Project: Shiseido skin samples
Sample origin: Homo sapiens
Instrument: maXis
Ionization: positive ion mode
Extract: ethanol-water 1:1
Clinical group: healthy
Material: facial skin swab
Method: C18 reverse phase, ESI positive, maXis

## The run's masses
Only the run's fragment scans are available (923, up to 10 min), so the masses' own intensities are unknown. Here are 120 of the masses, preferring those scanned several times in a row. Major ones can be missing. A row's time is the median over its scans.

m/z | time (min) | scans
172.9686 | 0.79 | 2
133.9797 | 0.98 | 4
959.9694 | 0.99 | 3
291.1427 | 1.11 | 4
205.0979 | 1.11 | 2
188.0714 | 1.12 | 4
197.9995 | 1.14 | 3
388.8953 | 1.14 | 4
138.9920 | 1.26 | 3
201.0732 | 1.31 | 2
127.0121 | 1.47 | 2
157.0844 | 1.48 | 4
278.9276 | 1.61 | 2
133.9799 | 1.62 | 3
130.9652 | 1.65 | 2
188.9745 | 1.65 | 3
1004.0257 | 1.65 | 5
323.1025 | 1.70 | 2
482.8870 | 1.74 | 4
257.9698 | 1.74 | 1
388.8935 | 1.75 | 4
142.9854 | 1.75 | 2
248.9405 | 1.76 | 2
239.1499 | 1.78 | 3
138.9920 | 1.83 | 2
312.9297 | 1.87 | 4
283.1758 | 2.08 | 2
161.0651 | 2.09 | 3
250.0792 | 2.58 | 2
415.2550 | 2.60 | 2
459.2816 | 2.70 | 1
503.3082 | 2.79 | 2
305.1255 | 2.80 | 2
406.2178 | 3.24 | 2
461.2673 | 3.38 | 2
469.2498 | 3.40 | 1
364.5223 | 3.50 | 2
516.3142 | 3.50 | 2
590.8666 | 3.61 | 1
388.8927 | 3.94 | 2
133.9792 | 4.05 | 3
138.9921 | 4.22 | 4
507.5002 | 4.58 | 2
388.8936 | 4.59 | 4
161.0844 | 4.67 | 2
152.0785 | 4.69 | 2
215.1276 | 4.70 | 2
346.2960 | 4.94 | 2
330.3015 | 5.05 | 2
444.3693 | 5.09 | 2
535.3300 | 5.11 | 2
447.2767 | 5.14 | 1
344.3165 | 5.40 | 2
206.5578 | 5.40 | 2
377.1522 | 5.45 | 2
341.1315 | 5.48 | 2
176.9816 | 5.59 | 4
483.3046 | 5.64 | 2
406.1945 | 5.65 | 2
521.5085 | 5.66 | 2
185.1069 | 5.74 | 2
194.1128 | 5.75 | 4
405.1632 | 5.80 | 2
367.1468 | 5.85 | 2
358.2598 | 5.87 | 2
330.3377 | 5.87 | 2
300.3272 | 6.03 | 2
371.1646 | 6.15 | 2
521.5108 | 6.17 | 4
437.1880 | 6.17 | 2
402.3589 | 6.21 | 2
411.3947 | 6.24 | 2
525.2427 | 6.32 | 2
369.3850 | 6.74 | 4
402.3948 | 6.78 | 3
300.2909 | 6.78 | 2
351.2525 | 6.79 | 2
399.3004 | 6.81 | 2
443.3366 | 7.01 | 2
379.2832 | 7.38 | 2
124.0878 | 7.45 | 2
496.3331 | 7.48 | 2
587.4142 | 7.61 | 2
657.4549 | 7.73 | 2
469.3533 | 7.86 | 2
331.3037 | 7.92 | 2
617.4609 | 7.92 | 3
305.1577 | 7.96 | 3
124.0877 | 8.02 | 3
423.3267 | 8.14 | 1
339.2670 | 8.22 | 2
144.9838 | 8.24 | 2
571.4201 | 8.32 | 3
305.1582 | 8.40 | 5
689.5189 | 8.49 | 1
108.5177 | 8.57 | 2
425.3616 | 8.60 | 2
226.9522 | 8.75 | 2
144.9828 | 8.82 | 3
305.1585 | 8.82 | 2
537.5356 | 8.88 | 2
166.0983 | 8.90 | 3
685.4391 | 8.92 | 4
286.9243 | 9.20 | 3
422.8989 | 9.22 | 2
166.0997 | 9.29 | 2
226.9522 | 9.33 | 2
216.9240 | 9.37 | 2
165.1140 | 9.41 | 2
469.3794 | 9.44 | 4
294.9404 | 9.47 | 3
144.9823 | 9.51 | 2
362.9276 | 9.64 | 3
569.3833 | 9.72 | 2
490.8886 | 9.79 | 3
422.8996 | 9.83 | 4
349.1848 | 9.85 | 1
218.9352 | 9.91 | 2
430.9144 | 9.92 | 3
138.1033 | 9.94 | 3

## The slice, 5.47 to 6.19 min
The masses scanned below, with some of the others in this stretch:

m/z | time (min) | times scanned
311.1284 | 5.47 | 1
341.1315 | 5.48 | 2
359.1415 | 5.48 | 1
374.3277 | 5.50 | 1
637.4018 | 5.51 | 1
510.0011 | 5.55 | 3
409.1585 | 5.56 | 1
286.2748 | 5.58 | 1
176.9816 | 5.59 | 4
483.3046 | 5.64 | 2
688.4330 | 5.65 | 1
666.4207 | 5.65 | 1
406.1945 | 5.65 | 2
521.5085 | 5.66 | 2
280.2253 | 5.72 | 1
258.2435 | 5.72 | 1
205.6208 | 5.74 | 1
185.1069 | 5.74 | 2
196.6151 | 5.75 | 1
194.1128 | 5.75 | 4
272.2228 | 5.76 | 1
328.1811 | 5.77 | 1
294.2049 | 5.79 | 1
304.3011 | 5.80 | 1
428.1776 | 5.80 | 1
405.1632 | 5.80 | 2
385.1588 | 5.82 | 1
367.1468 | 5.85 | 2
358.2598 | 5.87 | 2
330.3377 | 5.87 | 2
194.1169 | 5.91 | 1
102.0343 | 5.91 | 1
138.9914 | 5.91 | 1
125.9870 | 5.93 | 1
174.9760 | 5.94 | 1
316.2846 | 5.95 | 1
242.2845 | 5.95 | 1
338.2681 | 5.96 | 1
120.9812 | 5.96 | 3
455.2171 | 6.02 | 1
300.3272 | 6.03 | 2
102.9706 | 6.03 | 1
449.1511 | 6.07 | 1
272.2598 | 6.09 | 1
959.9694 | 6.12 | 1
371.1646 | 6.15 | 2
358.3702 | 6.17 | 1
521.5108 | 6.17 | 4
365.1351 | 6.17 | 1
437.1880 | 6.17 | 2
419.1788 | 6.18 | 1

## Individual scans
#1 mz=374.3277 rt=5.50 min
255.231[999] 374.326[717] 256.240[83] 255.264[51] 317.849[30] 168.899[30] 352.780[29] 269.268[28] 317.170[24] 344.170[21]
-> Ion formula probably C21H44NO4+. This scan alone may not settle the call. Estimated probability 0.88.
Fragment ions:
255.231: C16H31O2+ (loss of C5H13NO2)
374.326: C21H44NO4+ (precursor)

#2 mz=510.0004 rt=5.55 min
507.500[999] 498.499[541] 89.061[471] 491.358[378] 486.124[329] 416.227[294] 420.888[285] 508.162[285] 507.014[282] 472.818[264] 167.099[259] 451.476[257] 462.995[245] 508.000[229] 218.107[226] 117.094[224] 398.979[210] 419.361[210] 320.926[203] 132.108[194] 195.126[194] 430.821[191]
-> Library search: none. Formula: undetermined.

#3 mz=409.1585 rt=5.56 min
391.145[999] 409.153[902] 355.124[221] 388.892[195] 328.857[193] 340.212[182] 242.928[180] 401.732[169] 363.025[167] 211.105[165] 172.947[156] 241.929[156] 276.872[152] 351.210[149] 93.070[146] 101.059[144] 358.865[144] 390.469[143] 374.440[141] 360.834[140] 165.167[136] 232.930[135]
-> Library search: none. Tentative formulas, best first: C23H25N2O3S+, score 0.10. Losses from the precursor: H2O to 391.145, 3 H2O to 355.124.

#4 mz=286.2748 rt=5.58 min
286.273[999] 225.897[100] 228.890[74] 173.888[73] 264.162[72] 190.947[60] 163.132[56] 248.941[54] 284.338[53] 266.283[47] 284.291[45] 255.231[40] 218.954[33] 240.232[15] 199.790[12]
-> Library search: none. Formula: undetermined. Losses from the precursor: CH5N to 255.231, C2H6O to 240.232.

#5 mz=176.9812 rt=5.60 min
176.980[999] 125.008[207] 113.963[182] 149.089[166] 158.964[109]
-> Likely inorganic or metal-containing ion. This scan alone may not settle the call. Estimated probability 0.76.

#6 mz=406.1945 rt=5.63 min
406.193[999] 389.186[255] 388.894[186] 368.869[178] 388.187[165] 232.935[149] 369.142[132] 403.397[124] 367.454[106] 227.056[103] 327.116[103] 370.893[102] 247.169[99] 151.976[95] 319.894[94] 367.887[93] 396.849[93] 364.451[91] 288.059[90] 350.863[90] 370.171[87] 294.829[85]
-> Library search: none. Formula: undetermined. Losses from the precursor: H2O to 388.187, 2 H2O to 370.171.

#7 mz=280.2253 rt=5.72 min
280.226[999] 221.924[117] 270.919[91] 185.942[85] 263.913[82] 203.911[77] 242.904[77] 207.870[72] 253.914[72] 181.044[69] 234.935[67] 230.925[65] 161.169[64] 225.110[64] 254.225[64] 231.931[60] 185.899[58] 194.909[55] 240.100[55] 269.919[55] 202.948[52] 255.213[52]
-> Ion formula probably C15H31NNaO2+. This ion alone may not settle the call.

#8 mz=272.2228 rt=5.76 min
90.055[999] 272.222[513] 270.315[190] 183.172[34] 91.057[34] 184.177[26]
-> [M+H]+ of C15H29NO3; a weak lead is N-Dodecanoyl-N-methylglycine, CCCCCCCCCCCC(=O)N(C)CC(=O)O or something close to it. Estimated probability 0.66. Class: Carboxylic acids and derivatives.
Fragment ions:
90.055: C3H8NO2+ (loss of C12H22O)
272.222: C15H30NO3+ (precursor)

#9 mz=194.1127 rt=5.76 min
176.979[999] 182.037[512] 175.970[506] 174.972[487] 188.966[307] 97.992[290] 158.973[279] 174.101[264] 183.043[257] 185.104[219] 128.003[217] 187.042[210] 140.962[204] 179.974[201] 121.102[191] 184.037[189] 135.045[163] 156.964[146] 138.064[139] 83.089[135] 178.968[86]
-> Likely inorganic or metal-containing ion. This scan alone may not settle the call. Estimated probability 0.78.

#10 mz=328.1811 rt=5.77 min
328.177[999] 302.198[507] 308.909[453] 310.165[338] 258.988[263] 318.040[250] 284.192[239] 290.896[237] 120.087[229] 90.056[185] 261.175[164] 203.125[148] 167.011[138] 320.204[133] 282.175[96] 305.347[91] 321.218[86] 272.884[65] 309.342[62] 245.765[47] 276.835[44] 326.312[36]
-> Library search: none. Formula: undetermined. Losses from the precursor: CO2 to 284.192, CH2O2 to 282.175.

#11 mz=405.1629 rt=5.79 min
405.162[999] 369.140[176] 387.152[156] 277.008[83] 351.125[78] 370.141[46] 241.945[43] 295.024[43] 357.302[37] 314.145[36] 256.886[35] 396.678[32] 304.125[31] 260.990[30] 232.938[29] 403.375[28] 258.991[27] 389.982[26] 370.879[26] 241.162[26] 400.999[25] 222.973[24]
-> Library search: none. Tentative formulas, best first: C15H25N4O9+, score 0.31; C18H26N2NaO7+, score 0.24; C24H25N2O2S+, score 0.16. Losses from the precursor: H2O to 387.152, 2 H2O to 369.140.

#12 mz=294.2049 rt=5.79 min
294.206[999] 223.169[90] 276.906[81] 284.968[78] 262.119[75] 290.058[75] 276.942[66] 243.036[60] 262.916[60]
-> Appears at about the same time as scan 8, and the two masses fit one molecule, C15H29NO3, as [M+H]+ there and [M+Na]+ here. The ion is then C15H29NNaO3+.

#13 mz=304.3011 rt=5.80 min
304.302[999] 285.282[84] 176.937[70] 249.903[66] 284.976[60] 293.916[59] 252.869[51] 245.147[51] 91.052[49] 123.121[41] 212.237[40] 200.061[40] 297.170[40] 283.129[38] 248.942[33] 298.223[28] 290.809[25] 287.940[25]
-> Ion formula probably C21H38N+.

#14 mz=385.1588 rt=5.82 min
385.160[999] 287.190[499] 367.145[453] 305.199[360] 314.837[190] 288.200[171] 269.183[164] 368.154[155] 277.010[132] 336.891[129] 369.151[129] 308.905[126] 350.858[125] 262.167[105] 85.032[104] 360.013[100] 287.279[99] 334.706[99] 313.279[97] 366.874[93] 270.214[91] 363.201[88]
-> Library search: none. Formula: undetermined. Losses from the precursor: SO3 to 305.199.

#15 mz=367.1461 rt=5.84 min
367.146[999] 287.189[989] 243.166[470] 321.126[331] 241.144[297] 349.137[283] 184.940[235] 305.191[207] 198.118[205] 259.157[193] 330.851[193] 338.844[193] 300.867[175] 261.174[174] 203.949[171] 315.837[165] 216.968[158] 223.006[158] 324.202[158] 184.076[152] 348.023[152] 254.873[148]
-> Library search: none. Formula: undetermined. Losses from the precursor: H2O to 349.137, SO3 to 287.189.

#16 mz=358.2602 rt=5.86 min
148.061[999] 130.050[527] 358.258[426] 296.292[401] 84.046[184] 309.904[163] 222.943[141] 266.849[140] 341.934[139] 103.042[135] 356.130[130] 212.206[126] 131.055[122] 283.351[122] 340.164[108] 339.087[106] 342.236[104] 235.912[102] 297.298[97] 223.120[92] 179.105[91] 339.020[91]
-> [M+H]+ of C19H35NO5; probably 2-(tetradecanoylamino)pentanedioic acid, CCCCCCCCCCCCCC(=O)NC(CCC(=O)O)C(=O)O or a near isomer.

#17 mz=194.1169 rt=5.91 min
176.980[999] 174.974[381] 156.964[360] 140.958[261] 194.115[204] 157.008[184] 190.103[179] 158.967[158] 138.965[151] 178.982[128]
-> Ion formula probably C11H16NO2+. Some main peaks are unassigned, so the spectrum may be mixed.

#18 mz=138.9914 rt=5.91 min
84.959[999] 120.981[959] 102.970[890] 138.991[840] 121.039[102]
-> Likely inorganic or metal-containing ion. Estimated probability 0.80.

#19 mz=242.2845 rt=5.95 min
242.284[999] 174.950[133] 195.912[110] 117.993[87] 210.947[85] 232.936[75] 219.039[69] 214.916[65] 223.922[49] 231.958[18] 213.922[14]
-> Ion formula probably C16H36N+.

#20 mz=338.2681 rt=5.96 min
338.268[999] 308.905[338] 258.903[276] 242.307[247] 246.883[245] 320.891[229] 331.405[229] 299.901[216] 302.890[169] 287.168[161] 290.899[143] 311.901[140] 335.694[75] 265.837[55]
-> Ion formula probably C20H36NO3+. This scan alone may not settle the call.

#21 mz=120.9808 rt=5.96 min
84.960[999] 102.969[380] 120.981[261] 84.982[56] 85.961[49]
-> Probably not a sample metabolite as such: calcium adduct ion, CaCH5O4+. This scan alone may not settle the call. Estimated probability 0.77.

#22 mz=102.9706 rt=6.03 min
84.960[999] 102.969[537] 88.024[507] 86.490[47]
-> Likely inorganic or metal-containing ion. This scan alone may not settle the call. Estimated probability 0.78.

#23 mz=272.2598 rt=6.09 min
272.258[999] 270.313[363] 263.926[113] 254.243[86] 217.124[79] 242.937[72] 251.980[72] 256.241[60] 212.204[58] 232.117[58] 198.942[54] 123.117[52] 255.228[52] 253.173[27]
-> Ion formula probably C16H34NO2+. This scan alone may not settle the call.

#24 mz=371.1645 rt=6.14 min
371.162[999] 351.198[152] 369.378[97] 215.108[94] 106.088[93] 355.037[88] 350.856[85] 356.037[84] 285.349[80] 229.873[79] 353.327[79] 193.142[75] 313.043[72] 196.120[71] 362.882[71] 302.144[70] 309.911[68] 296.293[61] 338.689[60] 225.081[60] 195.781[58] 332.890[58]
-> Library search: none. Formula: undetermined.

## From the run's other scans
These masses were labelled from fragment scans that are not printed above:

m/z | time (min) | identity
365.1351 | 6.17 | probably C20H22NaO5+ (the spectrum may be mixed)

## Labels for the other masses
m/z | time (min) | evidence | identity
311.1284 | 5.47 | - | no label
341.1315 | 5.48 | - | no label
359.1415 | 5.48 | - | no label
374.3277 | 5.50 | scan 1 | tentatively C21H44NO4+
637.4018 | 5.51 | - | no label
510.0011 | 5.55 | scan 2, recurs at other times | no label (perhaps background, or a peak's tail)
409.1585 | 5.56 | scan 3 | no label
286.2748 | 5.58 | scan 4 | no label
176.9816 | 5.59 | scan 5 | probably an inorganic or metal-containing ion
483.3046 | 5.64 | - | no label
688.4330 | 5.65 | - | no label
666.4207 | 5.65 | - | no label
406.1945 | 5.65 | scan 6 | no label
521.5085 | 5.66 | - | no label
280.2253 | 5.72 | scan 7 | tentatively C15H31NNaO2+
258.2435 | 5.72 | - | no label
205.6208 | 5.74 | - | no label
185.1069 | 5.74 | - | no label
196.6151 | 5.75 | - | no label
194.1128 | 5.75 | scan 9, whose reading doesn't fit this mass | no label
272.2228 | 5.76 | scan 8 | tentatively N-Dodecanoyl-N-methylglycine or an isomer, C15H29NO3 [M+H]+, usually a lab contaminant
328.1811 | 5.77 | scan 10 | no label
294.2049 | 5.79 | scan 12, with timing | probably [M+Na]+ of the molecule that gives 272.2228 (tentatively N-Dodecanoyl-N-methylglycine or an isomer), usually a lab contaminant
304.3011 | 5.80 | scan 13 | tentatively C21H38N+
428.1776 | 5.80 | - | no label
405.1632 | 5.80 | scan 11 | no label
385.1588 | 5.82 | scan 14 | no label
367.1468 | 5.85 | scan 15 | no label
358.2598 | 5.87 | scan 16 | likely 2-(tetradecanoylamino)pentanedioic acid or an isomer, C19H35NO5 [M+H]+
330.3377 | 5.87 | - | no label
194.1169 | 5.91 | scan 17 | tentatively C11H16NO2+ (the spectrum may be mixed)
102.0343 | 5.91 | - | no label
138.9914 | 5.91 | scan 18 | probably an inorganic or metal-containing ion
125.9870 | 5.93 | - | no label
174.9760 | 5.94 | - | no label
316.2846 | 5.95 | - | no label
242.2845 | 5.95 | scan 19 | tentatively C16H36N+
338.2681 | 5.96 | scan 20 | tentatively C20H36NO3+
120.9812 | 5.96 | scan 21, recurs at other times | probably a calcium adduct ion (perhaps background, or a peak's tail)
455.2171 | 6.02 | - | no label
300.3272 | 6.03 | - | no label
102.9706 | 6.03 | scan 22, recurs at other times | probably an inorganic or metal-containing ion (perhaps background, or a peak's tail)
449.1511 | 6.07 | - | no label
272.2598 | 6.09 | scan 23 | tentatively C16H34NO2+
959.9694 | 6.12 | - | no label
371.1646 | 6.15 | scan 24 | no label
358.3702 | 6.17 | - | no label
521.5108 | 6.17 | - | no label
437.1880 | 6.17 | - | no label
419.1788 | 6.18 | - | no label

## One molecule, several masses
- At 5.76 min, 2 masses probably come from one molecule, tentatively N-Dodecanoyl-N-methylglycine or an isomer (C15H29NO3), usually a lab contaminant: 272.2228 [M+H]+ and 294.2049 [M+Na]+.